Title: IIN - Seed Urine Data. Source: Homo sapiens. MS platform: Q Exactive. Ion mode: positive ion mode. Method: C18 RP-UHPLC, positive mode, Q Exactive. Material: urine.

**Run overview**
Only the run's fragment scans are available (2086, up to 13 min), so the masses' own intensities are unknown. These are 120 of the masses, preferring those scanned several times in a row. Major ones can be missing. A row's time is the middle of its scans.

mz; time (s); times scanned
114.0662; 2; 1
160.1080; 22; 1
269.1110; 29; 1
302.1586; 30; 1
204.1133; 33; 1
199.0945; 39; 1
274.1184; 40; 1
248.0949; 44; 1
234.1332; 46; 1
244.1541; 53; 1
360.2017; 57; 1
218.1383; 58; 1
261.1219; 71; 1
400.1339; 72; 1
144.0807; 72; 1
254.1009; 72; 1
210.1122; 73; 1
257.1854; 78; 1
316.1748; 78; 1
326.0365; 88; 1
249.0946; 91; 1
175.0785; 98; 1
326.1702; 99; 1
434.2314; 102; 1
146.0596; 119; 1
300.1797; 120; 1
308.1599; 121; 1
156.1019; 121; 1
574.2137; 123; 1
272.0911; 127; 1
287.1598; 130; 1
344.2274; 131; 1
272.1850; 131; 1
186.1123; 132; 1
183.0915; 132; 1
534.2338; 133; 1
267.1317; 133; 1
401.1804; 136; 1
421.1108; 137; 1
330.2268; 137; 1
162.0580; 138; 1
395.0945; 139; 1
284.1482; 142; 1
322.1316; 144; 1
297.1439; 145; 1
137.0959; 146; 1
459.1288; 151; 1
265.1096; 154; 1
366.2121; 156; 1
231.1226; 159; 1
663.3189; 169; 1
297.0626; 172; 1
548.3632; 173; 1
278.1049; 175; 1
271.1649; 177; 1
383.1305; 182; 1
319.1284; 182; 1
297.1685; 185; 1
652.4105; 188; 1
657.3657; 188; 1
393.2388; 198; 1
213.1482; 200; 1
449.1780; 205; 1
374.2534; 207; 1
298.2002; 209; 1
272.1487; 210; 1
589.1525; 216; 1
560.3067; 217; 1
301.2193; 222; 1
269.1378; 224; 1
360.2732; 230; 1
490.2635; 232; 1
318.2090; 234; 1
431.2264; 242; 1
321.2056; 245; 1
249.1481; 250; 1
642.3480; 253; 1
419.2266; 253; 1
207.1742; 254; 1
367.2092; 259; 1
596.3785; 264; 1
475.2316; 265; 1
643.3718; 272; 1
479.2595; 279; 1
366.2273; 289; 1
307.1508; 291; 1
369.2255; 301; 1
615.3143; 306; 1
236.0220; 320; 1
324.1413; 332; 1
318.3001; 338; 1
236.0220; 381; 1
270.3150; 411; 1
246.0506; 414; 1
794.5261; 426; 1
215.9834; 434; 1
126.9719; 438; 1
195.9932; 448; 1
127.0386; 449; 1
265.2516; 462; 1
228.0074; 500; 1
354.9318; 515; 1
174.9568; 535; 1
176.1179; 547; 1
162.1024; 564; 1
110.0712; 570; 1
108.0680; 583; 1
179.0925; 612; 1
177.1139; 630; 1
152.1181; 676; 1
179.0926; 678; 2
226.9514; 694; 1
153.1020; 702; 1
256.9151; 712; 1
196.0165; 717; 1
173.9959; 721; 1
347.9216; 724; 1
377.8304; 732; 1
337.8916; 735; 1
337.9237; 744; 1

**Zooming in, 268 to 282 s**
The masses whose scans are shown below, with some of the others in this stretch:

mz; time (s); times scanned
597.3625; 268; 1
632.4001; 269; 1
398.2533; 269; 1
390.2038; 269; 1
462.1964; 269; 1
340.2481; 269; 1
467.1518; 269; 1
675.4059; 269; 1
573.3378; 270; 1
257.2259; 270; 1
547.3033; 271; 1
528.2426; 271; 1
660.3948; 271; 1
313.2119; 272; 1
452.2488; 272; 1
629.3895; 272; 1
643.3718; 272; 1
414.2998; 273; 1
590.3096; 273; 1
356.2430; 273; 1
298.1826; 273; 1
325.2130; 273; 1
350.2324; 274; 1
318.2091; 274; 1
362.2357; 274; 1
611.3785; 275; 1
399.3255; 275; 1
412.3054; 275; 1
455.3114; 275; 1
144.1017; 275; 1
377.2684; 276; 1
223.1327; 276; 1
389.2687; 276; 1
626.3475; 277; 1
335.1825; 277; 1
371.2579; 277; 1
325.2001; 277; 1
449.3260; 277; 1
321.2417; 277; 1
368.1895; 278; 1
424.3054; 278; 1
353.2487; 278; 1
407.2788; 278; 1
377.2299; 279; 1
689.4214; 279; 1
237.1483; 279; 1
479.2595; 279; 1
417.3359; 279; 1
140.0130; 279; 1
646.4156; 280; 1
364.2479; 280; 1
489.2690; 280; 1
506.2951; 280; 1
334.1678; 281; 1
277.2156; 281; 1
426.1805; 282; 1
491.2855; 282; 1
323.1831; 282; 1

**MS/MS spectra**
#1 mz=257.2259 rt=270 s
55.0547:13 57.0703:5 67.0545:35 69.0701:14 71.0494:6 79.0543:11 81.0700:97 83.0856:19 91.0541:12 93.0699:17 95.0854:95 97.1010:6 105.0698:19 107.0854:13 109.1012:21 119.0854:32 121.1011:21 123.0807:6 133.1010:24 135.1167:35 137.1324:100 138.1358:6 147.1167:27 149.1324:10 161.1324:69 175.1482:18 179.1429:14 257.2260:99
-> Ion formula C19H29+; adduct and structure open. Estimated probability 0.96.
Peak assignments: m/z 55.0547 C4H7+; m/z 57.0703 C4H9+; m/z 67.0545 C5H7+; m/z 69.0701 C5H9+; m/z 79.0543 C6H7+; m/z 81.0700 C6H9+; m/z 83.0856 C6H11+; m/z 91.0541 C7H7+; m/z 93.0699 C7H9+; m/z 95.0854 C7H11+; m/z 97.1010 C7H13+; m/z 105.0698 C8H9+; m/z 107.0854 C8H11+; m/z 109.1012 C8H13+; m/z 119.0854 C9H11+; m/z 121.1011 C9H13+; m/z 133.1010 C10H13+; m/z 135.1167 C10H15+; m/z 137.1324 C10H17+; m/z 147.1167 C11H15+; m/z 149.1324 C11H17+; m/z 161.1324 C12H17+; m/z 175.1482 C13H19+; m/z 257.2260 C19H29+ (precursor)

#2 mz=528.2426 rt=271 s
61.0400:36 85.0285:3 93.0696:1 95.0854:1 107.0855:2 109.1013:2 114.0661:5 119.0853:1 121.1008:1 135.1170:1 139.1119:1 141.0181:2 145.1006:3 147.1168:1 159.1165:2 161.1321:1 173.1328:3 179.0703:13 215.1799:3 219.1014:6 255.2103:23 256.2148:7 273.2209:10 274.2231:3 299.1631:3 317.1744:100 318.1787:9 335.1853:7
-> C25H38NO11+; most likely C25H34O11 as [M+NH4]+. No structure assigned. Estimated probability 0.90.
Peak assignments: m/z 179.0703 C10H11O3+; m/z 219.1014 C13H15O3+; m/z 255.2103 C19H27+; m/z 273.2209 C19H29O+; m/z 317.1744 C19H25O4+; m/z 335.1853 C19H27O5+

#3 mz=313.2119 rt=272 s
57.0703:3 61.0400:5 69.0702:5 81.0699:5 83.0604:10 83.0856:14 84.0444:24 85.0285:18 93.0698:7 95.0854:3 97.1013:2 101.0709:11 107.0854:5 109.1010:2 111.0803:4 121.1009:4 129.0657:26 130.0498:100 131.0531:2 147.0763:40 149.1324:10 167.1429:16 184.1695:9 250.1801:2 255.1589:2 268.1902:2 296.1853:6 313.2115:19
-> Ion formula C16H29N2O4+; adduct and structure open. Estimated probability 1.00. Class: Carboxylic acids and derivatives.
Peak assignments: m/z 69.0702 C5H9+; m/z 81.0699 C6H9+; m/z 83.0604 C4H7N2+; m/z 83.0856 C6H11+; m/z 84.0444 C4H6NO+; m/z 85.0285 C4H5O2+; m/z 93.0698 C7H9+; m/z 101.0709 C4H9N2O+; m/z 107.0854 C8H11+; m/z 129.0657 C5H9N2O2+; m/z 130.0498 C5H8NO3+; m/z 147.0763 C5H11N2O3+; m/z 149.1324 C11H17+; m/z 167.1429 C11H19O+; m/z 184.1695 C11H22NO+; m/z 296.1853 C16H26NO4+; m/z 313.2115 C16H29N2O4+ (precursor)

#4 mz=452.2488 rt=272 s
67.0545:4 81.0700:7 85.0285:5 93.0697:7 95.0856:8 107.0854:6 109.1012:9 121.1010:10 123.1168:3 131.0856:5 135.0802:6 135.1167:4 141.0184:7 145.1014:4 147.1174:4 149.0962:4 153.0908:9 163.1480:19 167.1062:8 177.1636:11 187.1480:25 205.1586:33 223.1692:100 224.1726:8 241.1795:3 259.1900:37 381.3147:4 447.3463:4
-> C20H38NO10+; most likely C20H34O10 as [M+NH4]+. No structure assigned. Estimated probability 0.99. Class: Fatty Acyls.
Peak assignments: m/z 67.0545 C5H7+; m/z 81.0700 C6H9+; m/z 85.0285 C4H5O2+; m/z 93.0697 C7H9+; m/z 95.0856 C7H11+; m/z 107.0854 C8H11+; m/z 109.1012 C8H13+; m/z 121.1010 C9H13+; m/z 131.0856 C10H11+; m/z 135.0802 C9H11O+; m/z 141.0184 C6H5O4+; m/z 153.0908 C9H13O2+; m/z 163.1480 C12H19+; m/z 167.1062 C10H15O2+; m/z 177.1636 C13H21+; m/z 187.1480 C14H19+; m/z 205.1586 C14H21O+; m/z 223.1692 C14H23O2+; m/z 259.1900 C14H27O4+

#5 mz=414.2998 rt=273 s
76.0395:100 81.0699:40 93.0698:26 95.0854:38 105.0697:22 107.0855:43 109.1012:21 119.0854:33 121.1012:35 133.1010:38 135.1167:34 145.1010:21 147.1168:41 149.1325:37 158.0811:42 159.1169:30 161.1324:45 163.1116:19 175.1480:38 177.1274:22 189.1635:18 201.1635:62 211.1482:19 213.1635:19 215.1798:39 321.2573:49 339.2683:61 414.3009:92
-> Ion formula C26H40NO3+; adduct and structure open. Estimated probability 1.00. Class: Steroids and steroid derivatives.
Peak assignments: m/z 76.0395 C2H6NO2+; m/z 81.0699 C6H9+; m/z 93.0698 C7H9+; m/z 95.0854 C7H11+; m/z 105.0697 C8H9+; m/z 107.0855 C8H11+; m/z 109.1012 C8H13+; m/z 119.0854 C9H11+; m/z 121.1012 C9H13+; m/z 133.1010 C10H13+; m/z 135.1167 C10H15+; m/z 145.1010 C11H13+; m/z 147.1168 C11H15+; m/z 149.1325 C11H17+; m/z 158.0811 C7H12NO3+; m/z 159.1169 C12H15+; m/z 161.1324 C12H17+; m/z 163.1116 C11H15O+; m/z 175.1480 C13H19+; m/z 177.1274 C12H17O+; m/z 189.1635 C14H21+; m/z 201.1635 C15H21+; m/z 211.1482 C16H19+; m/z 213.1635 C16H21+; m/z 215.1798 C16H23+; m/z 321.2573 C24H33+; m/z 339.2683 C24H35O+; m/z 414.3009 C26H40NO3+ (precursor)

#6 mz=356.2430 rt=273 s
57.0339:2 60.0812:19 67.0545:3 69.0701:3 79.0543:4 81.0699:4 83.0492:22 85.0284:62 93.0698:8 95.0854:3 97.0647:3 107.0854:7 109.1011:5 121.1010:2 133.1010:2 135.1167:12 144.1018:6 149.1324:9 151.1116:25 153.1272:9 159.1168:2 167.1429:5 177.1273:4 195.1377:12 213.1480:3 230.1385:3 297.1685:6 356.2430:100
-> [M+H]+ of CAR 12:2;O, C19H33NO5 (rule-based lipid annotation).
Peak assignments: m/z 60.0812 C3H10N+; m/z 67.0545 C5H7+; m/z 69.0701 C5H9+; m/z 79.0543 C6H7+; m/z 81.0699 C6H9+; m/z 83.0492 C5H7O+; m/z 85.0284 C4H5O2+; m/z 93.0698 C7H9+; m/z 95.0854 C7H11+; m/z 97.0647 C6H9O+; m/z 107.0854 C8H11+; m/z 109.1011 C8H13+; m/z 135.1167 C10H15+; m/z 144.1018 C7H14NO2+; m/z 149.1324 C11H17+; m/z 151.1116 C10H15O+; m/z 153.1272 C10H17O+; m/z 167.1429 C11H19O+; m/z 177.1273 C12H17O+; m/z 195.1377 C12H19O2+; m/z 213.1480 C12H21O3+; m/z 230.1385 C11H20NO4+; m/z 297.1685 C16H25O5+; m/z 356.2430 C19H34NO5+ (precursor)

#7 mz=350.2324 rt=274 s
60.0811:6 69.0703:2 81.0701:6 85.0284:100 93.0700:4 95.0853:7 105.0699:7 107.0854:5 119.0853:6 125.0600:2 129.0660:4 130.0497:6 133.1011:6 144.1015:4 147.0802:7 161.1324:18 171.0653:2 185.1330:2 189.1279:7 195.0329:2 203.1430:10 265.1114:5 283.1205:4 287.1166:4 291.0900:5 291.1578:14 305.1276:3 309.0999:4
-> Ion formula C20H32NO4+; adduct and structure open. Estimated probability 0.99.
Peak assignments: m/z 60.0811 C3H10N+; m/z 81.0701 C6H9+; m/z 85.0284 C4H5O2+; m/z 93.0700 C7H9+; m/z 95.0853 C7H11+; m/z 105.0699 C8H9+; m/z 107.0854 C8H11+; m/z 119.0853 C9H11+; m/z 130.0497 C5H8NO3+; m/z 133.1011 C10H13+; m/z 147.0802 C10H11O+; m/z 161.1324 C12H17+; m/z 189.1279 C13H17O+; m/z 203.1430 C14H19O+; m/z 291.1578 C17H23O4+

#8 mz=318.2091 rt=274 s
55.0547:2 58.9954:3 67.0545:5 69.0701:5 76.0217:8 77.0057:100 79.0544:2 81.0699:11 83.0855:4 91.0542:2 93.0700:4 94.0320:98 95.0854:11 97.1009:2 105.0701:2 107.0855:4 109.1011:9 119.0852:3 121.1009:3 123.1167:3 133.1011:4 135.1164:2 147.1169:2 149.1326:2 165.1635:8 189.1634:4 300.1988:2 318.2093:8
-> Ion formula C16H32NO3S+; adduct and structure open. Estimated probability 0.96.
Peak assignments: m/z 67.0545 C5H7+; m/z 69.0701 C5H9+; m/z 76.0217 C2H6NS+; m/z 77.0057 C2H5OS+; m/z 81.0699 C6H9+; m/z 83.0855 C6H11+; m/z 94.0320 C2H8NOS+; m/z 95.0854 C7H11+; m/z 109.1011 C8H13+; m/z 133.1011 C10H13+; m/z 165.1635 C12H21+; m/z 189.1634 C14H21+; m/z 318.2093 C16H32NO3S+ (precursor)

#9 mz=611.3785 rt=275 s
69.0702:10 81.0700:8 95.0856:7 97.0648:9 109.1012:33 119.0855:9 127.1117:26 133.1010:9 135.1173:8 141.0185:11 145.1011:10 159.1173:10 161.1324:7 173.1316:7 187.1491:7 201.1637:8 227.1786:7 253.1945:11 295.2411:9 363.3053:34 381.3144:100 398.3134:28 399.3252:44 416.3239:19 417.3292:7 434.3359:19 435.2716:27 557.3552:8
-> Ion formula C33H55O10+; adduct and structure open. Estimated probability 0.98. Class: Steroids and steroid derivatives.
Peak assignments: m/z 69.0702 C5H9+; m/z 81.0700 C6H9+; m/z 95.0856 C7H11+; m/z 97.0648 C6H9O+; m/z 109.1012 C8H13+; m/z 119.0855 C9H11+; m/z 127.1117 C8H15O+; m/z 133.1010 C10H13+; m/z 135.1173 C10H15+; m/z 141.0185 C6H5O4+; m/z 145.1011 C11H13+; m/z 159.1173 C12H15+; m/z 161.1324 C12H17+; m/z 173.1316 C13H17+; m/z 201.1637 C15H21+; m/z 227.1786 C17H23+; m/z 253.1945 C19H25+; m/z 295.2411 C22H31+; m/z 381.3144 C27H41O+; m/z 399.3252 C27H43O2+

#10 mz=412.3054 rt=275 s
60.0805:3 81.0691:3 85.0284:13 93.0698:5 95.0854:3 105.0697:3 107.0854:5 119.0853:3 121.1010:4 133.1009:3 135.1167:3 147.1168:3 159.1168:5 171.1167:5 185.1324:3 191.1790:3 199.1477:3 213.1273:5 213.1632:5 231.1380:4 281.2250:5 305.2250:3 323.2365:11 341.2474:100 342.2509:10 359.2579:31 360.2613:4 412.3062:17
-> Tentatively Norcholic acid, CC(CC(=O)O)C1CCC2C3C(O)CC4CC(O)CCC4(C)C3CC(O)C12C (C23H38O5, [M+NH4]+). Estimated probability 0.53. Class: Steroids and steroid derivatives.
Structure candidates for C23H38O5 [M+NH4]+, most likely first: Norcholic acid, CC(CC(=O)O)C1CCC2C3C(O)CC4CC(O)CCC4(C)C3CC(O)C12C: 0.53; CC(CCC(=O)O)C1CCC2C1C(O)CC1C2C(O)CC2CC(O)CCC21C: 0.08; CC(CCC(=O)O)C1CCC2C3C(O)CC4CC(O)CCC4C3CC(O)C12C: 0.05; Noravicholic acid, CC(CC(=O)O)C1C(O)CC2C3C(O)CC4CC(O)CCC4(C)C3CCC21C: 0.04; CC(CCC(=O)O)C1C(O)CC2C1CCC1C2C(O)CC2CC(O)CCC21C: 0.04; something else: 0.26
Peak assignments: m/z 85.0284 C4H5O2+; m/z 93.0698 C7H9+; m/z 107.0854 C8H11+; m/z 159.1168 C12H15+; m/z 171.1167 C13H15+; m/z 213.1273 C15H17O+; m/z 213.1632 C16H21+; m/z 323.2365 C23H31O+; m/z 341.2474 C23H33O2+; m/z 359.2579 C23H35O3+; m/z 412.3062 C23H42NO5+ (precursor)

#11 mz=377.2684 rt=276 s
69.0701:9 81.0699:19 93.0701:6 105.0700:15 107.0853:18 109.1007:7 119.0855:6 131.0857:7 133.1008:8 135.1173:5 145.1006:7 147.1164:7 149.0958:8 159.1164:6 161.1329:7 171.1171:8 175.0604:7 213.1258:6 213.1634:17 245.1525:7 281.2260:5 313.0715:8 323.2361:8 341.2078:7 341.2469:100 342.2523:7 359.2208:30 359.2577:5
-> Elutes with scan 10, and the two masses fit one molecule, C23H38O5, as [M+NH4]+ there and [M+H-H2O]+ here. So this ion is probably C23H37O4+.
Structure candidates for C23H36O4 [M+H]+, most likely first: CC12CCC(O)CC1CCC1C2CCC2(C)C(C3COC(=O)C3)CCC12O: 0.09; CC(CC(=O)O)C1CCC2C3C=CC4CC(O)CCC4(C)C3CC(O)C12C: 0.04; CC(CCC(=O)O)C1CCC2C3CCC4CC(O)CCC4(C)C3CC3OC312: 0.03; something else: 0.84
Peak assignments: m/z 69.0701 C5H9+; m/z 81.0699 C6H9+; m/z 93.0701 C7H9+; m/z 105.0700 C8H9+; m/z 107.0853 C8H11+; m/z 109.1007 C8H13+; m/z 119.0855 C9H11+; m/z 131.0857 C10H11+; m/z 133.1008 C10H13+; m/z 135.1173 C10H15+; m/z 145.1006 C11H13+; m/z 147.1164 C11H15+; m/z 149.0958 C10H13O+; m/z 159.1164 C12H15+; m/z 161.1329 C12H17+; m/z 171.1171 C13H15+; m/z 213.1634 C16H21+; m/z 245.1525 C16H21O2+; m/z 281.2260 C21H29+; m/z 323.2361 C23H31O+; m/z 341.2469 C23H33O2+; m/z 359.2577 C23H35O3+

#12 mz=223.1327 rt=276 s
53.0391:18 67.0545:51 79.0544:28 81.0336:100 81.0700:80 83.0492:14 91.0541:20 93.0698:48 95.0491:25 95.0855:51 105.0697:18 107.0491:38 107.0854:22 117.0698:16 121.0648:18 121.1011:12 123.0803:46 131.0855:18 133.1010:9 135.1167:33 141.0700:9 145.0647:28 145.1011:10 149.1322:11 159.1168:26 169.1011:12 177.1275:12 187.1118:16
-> Ion formula C13H19O3+; adduct and structure open. Estimated probability 1.00.
Peak assignments: m/z 53.0391 C4H5+; m/z 67.0545 C5H7+; m/z 79.0544 C6H7+; m/z 81.0336 C5H5O+; m/z 81.0700 C6H9+; m/z 83.0492 C5H7O+; m/z 91.0541 C7H7+; m/z 93.0698 C7H9+; m/z 95.0491 C6H7O+; m/z 95.0855 C7H11+; m/z 105.0697 C8H9+; m/z 107.0491 C7H7O+; m/z 107.0854 C8H11+; m/z 117.0698 C9H9+; m/z 121.0648 C8H9O+; m/z 121.1011 C9H13+; m/z 123.0803 C8H11O+; m/z 131.0855 C10H11+; m/z 133.1010 C10H13+; m/z 135.1167 C10H15+; m/z 141.0700 C11H9+; m/z 145.0647 C10H9O+; m/z 145.1011 C11H13+; m/z 149.1322 C11H17+; m/z 159.1168 C12H15+; m/z 169.1011 C13H13+; m/z 177.1275 C12H17O+; m/z 187.1118 C13H15O+

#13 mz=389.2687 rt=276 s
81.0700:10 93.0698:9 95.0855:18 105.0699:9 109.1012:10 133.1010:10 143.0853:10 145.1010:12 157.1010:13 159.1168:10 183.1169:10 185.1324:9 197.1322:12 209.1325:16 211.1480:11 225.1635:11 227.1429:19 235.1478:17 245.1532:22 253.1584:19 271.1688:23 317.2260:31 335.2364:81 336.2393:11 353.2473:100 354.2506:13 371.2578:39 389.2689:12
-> Ion formula C24H37O4+; adduct and structure open. Estimated probability 1.00. Class: Steroids and steroid derivatives.
Peak assignments: m/z 81.0700 C6H9+; m/z 93.0698 C7H9+; m/z 95.0855 C7H11+; m/z 105.0699 C8H9+; m/z 109.1012 C8H13+; m/z 133.1010 C10H13+; m/z 143.0853 C11H11+; m/z 145.1010 C11H13+; m/z 157.1010 C12H13+; m/z 159.1168 C12H15+; m/z 183.1169 C14H15+; m/z 185.1324 C14H17+; m/z 197.1322 C15H17+; m/z 209.1325 C16H17+; m/z 211.1480 C16H19+; m/z 225.1635 C17H21+; m/z 227.1429 C16H19O+; m/z 245.1532 C16H21O2+; m/z 271.1688 C18H23O2+; m/z 317.2260 C24H29+; m/z 335.2364 C24H31O+; m/z 353.2473 C24H33O2+; m/z 371.2578 C24H35O3+; m/z 389.2689 C24H37O4+ (precursor)

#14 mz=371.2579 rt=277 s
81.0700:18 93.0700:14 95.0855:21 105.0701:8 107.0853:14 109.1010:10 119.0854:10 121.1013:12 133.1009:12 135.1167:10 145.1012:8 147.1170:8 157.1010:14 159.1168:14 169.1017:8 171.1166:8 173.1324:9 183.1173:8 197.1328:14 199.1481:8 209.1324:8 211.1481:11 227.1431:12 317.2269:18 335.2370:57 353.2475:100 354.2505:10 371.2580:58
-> Ion formula C24H35O3+; adduct and structure open. Estimated probability 1.00. Class: Steroids and steroid derivatives.
Peak assignments: m/z 81.0700 C6H9+; m/z 93.0700 C7H9+; m/z 95.0855 C7H11+; m/z 105.0701 C8H9+; m/z 107.0853 C8H11+; m/z 109.1010 C8H13+; m/z 119.0854 C9H11+; m/z 121.1013 C9H13+; m/z 133.1009 C10H13+; m/z 135.1167 C10H15+; m/z 145.1012 C11H13+; m/z 147.1170 C11H15+; m/z 157.1010 C12H13+; m/z 159.1168 C12H15+; m/z 169.1017 C13H13+; m/z 171.1166 C13H15+; m/z 173.1324 C13H17+; m/z 183.1173 C14H15+; m/z 197.1328 C15H17+; m/z 199.1481 C15H19+; m/z 209.1324 C16H17+; m/z 211.1481 C16H19+; m/z 227.1431 C16H19O+; m/z 317.2269 C24H29+; m/z 335.2370 C24H31O+; m/z 353.2475 C24H33O2+; m/z 371.2580 C24H35O3+ (precursor)

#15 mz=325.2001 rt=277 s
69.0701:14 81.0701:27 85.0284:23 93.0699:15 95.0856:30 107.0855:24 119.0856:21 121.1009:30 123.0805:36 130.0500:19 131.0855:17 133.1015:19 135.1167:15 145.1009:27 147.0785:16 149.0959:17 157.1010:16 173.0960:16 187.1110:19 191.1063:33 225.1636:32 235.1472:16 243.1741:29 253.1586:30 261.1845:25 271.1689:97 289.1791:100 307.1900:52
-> Ion formula C18H29O5+; adduct and structure open. Estimated probability 0.99.
Peak assignments: m/z 69.0701 C5H9+; m/z 81.0701 C6H9+; m/z 85.0284 C4H5O2+; m/z 93.0699 C7H9+; m/z 95.0856 C7H11+; m/z 107.0855 C8H11+; m/z 119.0856 C9H11+; m/z 121.1009 C9H13+; m/z 123.0805 C8H11O+; m/z 131.0855 C10H11+; m/z 133.1015 C10H13+; m/z 135.1167 C10H15+; m/z 145.1009 C11H13+; m/z 149.0959 C10H13O+; m/z 157.1010 C12H13+; m/z 173.0960 C12H13O+; m/z 191.1063 C12H15O2+; m/z 225.1636 C17H21+; m/z 235.1472 C18H19+; m/z 243.1741 C17H23O+; m/z 253.1586 C18H21O+; m/z 261.1845 C17H25O2+; m/z 271.1689 C18H23O2+; m/z 289.1791 C18H25O3+; m/z 307.1900 C18H27O4+

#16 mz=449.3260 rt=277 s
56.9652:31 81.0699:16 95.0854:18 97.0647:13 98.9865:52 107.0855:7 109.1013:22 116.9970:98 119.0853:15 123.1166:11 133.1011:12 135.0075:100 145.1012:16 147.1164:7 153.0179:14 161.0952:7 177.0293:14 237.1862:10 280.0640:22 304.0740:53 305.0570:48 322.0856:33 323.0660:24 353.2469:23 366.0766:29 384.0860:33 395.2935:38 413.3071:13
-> Best ion formula, uncertain: C27H45O5+. Some main peaks are unassigned, so the spectrum may be mixed.

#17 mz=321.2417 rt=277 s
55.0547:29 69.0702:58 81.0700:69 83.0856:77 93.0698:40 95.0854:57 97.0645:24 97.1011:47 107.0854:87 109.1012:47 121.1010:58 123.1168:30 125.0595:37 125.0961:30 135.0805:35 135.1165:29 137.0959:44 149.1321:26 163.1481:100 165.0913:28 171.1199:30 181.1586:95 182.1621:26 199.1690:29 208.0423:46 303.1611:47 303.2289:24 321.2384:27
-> Ion formula C20H33O3+; adduct and structure open. Estimated probability 1.00.
Peak assignments: m/z 55.0547 C4H7+; m/z 69.0702 C5H9+; m/z 81.0700 C6H9+; m/z 83.0856 C6H11+; m/z 93.0698 C7H9+; m/z 95.0854 C7H11+; m/z 97.0645 C6H9O+; m/z 97.1011 C7H13+; m/z 107.0854 C8H11+; m/z 109.1012 C8H13+; m/z 121.1010 C9H13+; m/z 123.1168 C9H15+; m/z 125.0595 C7H9O2+; m/z 125.0961 C8H13O+; m/z 135.0805 C9H11O+; m/z 135.1165 C10H15+; m/z 137.0959 C9H13O+; m/z 149.1321 C11H17+; m/z 163.1481 C12H19+; m/z 165.0913 C10H13O2+; m/z 181.1586 C12H21O+; m/z 199.1690 C12H23O2+

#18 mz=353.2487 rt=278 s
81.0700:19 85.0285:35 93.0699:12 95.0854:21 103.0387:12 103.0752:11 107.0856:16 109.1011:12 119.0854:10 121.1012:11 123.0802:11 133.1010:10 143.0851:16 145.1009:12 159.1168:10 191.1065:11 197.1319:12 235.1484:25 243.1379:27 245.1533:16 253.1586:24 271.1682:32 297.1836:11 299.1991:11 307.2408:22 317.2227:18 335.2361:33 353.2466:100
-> Ion formula C24H33O2+; adduct and structure open. Estimated probability 1.00. Class: Steroids and steroid derivatives.
Peak assignments: m/z 81.0700 C6H9+; m/z 85.0285 C4H5O2+; m/z 93.0699 C7H9+; m/z 95.0854 C7H11+; m/z 103.0752 C5H11O2+; m/z 107.0856 C8H11+; m/z 109.1011 C8H13+; m/z 119.0854 C9H11+; m/z 121.1012 C9H13+; m/z 123.0802 C8H11O+; m/z 133.1010 C10H13+; m/z 143.0851 C11H11+; m/z 145.1009 C11H13+; m/z 159.1168 C12H15+; m/z 191.1065 C12H15O2+; m/z 197.1319 C15H17+; m/z 235.1484 C18H19+; m/z 243.1379 C16H19O2+; m/z 245.1533 C16H21O2+; m/z 253.1586 C18H21O+; m/z 271.1682 C18H23O2+; m/z 297.1836 C20H25O2+; m/z 307.2408 C23H31+; m/z 335.2361 C24H31O+; m/z 353.2466 C24H33O2+ (precursor)

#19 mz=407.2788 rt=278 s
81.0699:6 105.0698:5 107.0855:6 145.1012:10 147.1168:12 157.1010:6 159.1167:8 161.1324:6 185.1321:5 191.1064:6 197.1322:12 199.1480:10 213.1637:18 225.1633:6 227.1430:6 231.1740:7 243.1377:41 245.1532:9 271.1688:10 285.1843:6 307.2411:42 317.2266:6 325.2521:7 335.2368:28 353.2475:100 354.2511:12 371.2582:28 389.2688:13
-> Neutral formula C24H38O5 ([M+H]+); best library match 3-alpha-7-beta-12-keto, SMILES CC(CCC(=O)O)C1CCC2C3C(O)CC4CC(O)CCC4(C)C3CC(=O)C12C. (Lipids and lipid-like molecules / Steroids and steroid derivatives).
Peak assignments: m/z 81.0699 C6H9+; m/z 105.0698 C8H9+; m/z 107.0855 C8H11+; m/z 145.1012 C11H13+; m/z 147.1168 C11H15+; m/z 157.1010 C12H13+; m/z 159.1167 C12H15+; m/z 161.1324 C12H17+; m/z 185.1321 C14H17+; m/z 191.1064 C12H15O2+; m/z 197.1322 C15H17+; m/z 199.1480 C15H19+; m/z 213.1637 C16H21+; m/z 231.1740 C16H23O+; m/z 245.1532 C16H21O2+; m/z 307.2411 C23H31+; m/z 317.2266 C24H29+; m/z 325.2521 C23H33O+; m/z 335.2368 C24H31O+; m/z 353.2475 C24H33O2+; m/z 371.2582 C24H35O3+; m/z 389.2688 C24H37O4+

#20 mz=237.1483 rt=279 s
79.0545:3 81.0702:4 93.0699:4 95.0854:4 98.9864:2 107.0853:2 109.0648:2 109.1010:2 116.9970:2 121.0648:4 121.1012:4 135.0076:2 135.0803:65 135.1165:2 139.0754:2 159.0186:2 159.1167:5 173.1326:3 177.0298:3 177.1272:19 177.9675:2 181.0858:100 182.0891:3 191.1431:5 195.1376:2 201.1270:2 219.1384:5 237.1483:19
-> Ion formula C14H21O3+; adduct and structure open. Estimated probability 1.00.
Peak assignments: m/z 93.0699 C7H9+; m/z 95.0854 C7H11+; m/z 121.0648 C8H9O+; m/z 135.0803 C9H11O+; m/z 159.1167 C12H15+; m/z 177.1272 C12H17O+; m/z 181.0858 C10H13O3+; m/z 191.1431 C13H19O+; m/z 219.1384 C14H19O2+; m/z 237.1483 C14H21O3+ (precursor)

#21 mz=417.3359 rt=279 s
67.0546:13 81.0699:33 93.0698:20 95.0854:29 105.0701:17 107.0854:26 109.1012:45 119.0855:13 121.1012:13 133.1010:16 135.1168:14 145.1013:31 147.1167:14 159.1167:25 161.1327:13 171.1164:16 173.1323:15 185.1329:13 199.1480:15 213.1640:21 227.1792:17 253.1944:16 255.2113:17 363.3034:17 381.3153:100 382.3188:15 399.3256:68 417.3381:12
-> Ion formula C27H45O3+; adduct and structure open. Estimated probability 1.00. Class: Steroids and steroid derivatives.
Peak assignments: m/z 67.0546 C5H7+; m/z 81.0699 C6H9+; m/z 93.0698 C7H9+; m/z 95.0854 C7H11+; m/z 105.0701 C8H9+; m/z 107.0854 C8H11+; m/z 109.1012 C8H13+; m/z 119.0855 C9H11+; m/z 121.1012 C9H13+; m/z 133.1010 C10H13+; m/z 135.1168 C10H15+; m/z 145.1013 C11H13+; m/z 147.1167 C11H15+; m/z 159.1167 C12H15+; m/z 161.1327 C12H17+; m/z 171.1164 C13H15+; m/z 173.1323 C13H17+; m/z 185.1329 C14H17+; m/z 199.1480 C15H19+; m/z 213.1640 C16H21+; m/z 227.1792 C17H23+; m/z 255.2113 C19H27+; m/z 363.3034 C27H39+; m/z 381.3153 C27H41O+; m/z 399.3256 C27H43O2+; m/z 417.3381 C27H45O3+ (precursor)

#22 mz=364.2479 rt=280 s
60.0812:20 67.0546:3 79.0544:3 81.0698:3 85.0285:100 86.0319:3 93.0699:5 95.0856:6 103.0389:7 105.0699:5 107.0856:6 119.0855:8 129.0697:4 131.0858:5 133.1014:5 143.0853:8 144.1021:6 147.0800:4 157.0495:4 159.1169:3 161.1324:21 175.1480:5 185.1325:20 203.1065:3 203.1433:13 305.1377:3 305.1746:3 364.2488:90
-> Lipid: CAR 14:4 (C21H33NO4, [M+H]+). The chain is known only by its carbons and double bonds.
Peak assignments: m/z 60.0812 C3H10N+; m/z 85.0285 C4H5O2+; m/z 93.0699 C7H9+; m/z 95.0856 C7H11+; m/z 103.0389 C4H7O3+; m/z 105.0699 C8H9+; m/z 107.0856 C8H11+; m/z 119.0855 C9H11+; m/z 131.0858 C10H11+; m/z 133.1014 C10H13+; m/z 143.0853 C11H11+; m/z 144.1021 C7H14NO2+; m/z 147.0800 C10H11O+; m/z 157.0495 C7H9O4+; m/z 161.1324 C12H17+; m/z 175.1480 C13H19+; m/z 185.1325 C14H17+; m/z 203.1433 C14H19O+; m/z 364.2488 C21H34NO4+ (precursor)

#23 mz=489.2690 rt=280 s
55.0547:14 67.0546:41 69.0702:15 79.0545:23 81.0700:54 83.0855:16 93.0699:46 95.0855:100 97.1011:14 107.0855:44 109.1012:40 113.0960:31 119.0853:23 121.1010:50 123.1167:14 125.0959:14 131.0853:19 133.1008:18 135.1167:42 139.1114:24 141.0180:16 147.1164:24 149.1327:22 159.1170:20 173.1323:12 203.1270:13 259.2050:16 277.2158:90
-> Ion formula C24H41O10+; adduct and structure open. Estimated probability 0.99.
Peak assignments: m/z 55.0547 C4H7+; m/z 67.0546 C5H7+; m/z 69.0702 C5H9+; m/z 79.0545 C6H7+; m/z 81.0700 C6H9+; m/z 83.0855 C6H11+; m/z 93.0699 C7H9+; m/z 95.0855 C7H11+; m/z 97.1011 C7H13+; m/z 107.0855 C8H11+; m/z 109.1012 C8H13+; m/z 113.0960 C7H13O+; m/z 119.0853 C9H11+; m/z 121.1010 C9H13+; m/z 123.1167 C9H15+; m/z 125.0959 C8H13O+; m/z 131.0853 C10H11+; m/z 133.1008 C10H13+; m/z 135.1167 C10H15+; m/z 139.1114 C9H15O+; m/z 141.0180 C6H5O4+; m/z 147.1164 C11H15+; m/z 149.1327 C11H17+; m/z 159.1170 C12H15+; m/z 173.1323 C13H17+; m/z 203.1270 C10H19O4+; m/z 259.2050 C18H27O+; m/z 277.2158 C18H29O2+

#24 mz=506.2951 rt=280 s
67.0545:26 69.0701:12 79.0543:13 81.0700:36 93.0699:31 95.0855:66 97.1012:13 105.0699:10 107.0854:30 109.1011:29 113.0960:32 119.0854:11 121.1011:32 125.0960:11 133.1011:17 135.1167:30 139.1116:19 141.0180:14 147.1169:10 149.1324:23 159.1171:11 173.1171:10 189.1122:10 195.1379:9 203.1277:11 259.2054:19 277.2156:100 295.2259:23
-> C24H44NO10+; most likely C24H40O10 as [M+NH4]+. No structure assigned. Estimated probability 0.95.
Peak assignments: m/z 67.0545 C5H7+; m/z 69.0701 C5H9+; m/z 79.0543 C6H7+; m/z 81.0700 C6H9+; m/z 93.0699 C7H9+; m/z 95.0855 C7H11+; m/z 97.1012 C7H13+; m/z 105.0699 C8H9+; m/z 107.0854 C8H11+; m/z 109.1011 C8H13+; m/z 113.0960 C7H13O+; m/z 119.0854 C9H11+; m/z 121.1011 C9H13+; m/z 125.0960 C8H13O+; m/z 133.1011 C10H13+; m/z 135.1167 C10H15+; m/z 139.1116 C9H15O+; m/z 141.0180 C6H5O4+; m/z 147.1169 C11H15+; m/z 149.1324 C11H17+; m/z 159.1171 C12H15+; m/z 173.1171 C9H17O3+; m/z 189.1122 C9H17O4+; m/z 195.1379 C12H19O2+; m/z 203.1277 C10H19O4+; m/z 259.2054 C18H27O+; m/z 277.2156 C18H29O2+; m/z 295.2259 C18H31O3+

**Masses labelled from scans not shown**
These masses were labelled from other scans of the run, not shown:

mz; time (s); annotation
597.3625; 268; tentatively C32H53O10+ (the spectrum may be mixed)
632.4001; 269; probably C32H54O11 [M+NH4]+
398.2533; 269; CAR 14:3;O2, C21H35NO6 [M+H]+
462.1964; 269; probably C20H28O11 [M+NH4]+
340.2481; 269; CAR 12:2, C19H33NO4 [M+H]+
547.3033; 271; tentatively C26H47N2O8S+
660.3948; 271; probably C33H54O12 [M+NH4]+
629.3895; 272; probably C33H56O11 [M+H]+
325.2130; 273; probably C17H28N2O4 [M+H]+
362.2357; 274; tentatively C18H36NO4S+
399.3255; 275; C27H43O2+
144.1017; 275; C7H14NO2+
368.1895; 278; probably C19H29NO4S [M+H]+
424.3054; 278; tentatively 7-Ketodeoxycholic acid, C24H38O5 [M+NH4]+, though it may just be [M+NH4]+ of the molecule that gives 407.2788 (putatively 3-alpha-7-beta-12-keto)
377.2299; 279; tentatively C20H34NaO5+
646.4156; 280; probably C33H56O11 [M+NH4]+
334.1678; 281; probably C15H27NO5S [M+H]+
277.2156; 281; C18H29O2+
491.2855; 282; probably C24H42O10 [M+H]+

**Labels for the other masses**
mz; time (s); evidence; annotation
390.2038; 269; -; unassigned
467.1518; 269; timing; probably [M+Na]+ of the molecule that gives 462.1964 (C20H28O11)
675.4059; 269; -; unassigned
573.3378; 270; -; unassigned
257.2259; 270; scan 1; C19H29+
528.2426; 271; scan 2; probably C25H34O11 [M+NH4]+
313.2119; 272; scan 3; C16H29N2O4+
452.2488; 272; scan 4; probably C20H34O10 [M+NH4]+
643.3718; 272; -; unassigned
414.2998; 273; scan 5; C26H40NO3+
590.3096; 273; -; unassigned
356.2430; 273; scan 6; CAR 12:2;O, C19H33NO5 [M+H]+
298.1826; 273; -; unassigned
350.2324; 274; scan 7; C20H32NO4+
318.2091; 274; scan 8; C16H32NO3S+
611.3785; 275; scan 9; C33H55O10+
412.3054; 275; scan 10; tentatively Norcholic acid, C23H38O5 [M+NH4]+
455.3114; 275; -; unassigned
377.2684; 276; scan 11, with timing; probably [M+H-H2O]+ of the molecule that gives 412.3054 (tentatively Norcholic acid)
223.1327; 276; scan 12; C13H19O3+
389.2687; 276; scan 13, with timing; probably [M+H-H2O]+ of the molecule that gives 407.2788 (putatively 3-alpha-7-beta-12-keto)
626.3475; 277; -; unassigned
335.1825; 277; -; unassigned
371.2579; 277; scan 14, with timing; probably [M+H-2H2O]+ of the molecule that gives 407.2788 (putatively 3-alpha-7-beta-12-keto)
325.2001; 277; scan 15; C18H29O5+
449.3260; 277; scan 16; tentatively C27H45O5+ (the spectrum may be mixed)
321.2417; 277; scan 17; C20H33O3+
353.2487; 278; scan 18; C24H33O2+
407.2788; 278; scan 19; putatively 3-alpha-7-beta-12-keto, C24H38O5 [M+H]+
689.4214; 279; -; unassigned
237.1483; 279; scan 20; C14H21O3+
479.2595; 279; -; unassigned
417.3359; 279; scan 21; C27H45O3+
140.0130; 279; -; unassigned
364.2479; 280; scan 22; CAR 14:4, C21H33NO4 [M+H]+
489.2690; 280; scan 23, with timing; probably [M+H]+ of the molecule that gives 506.2951 (C24H40O10)
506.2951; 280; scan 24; probably C24H40O10 [M+NH4]+
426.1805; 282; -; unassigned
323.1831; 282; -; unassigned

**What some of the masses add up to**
- At 269 s, 2 masses probably come from one molecule, C20H28O11: 462.1964 [M+NH4]+ and 467.1518 [M+Na]+.
- At 275 s, 2 masses probably come from one molecule, tentatively Norcholic acid (C23H38O5): 412.3054 [M+NH4]+ and 377.2684 [M+H-H2O]+.
- At 278 s, 3 masses probably come from one molecule, putatively 3-alpha-7-beta-12-keto (C24H38O5): 407.2788 [M+H]+, 389.2687 [M+H-H2O]+ and 371.2579 [M+H-2H2O]+.
- At 280 s, 2 masses probably come from one molecule, C24H40O10: 506.2951 [M+NH4]+ and 489.2690 [M+H]+.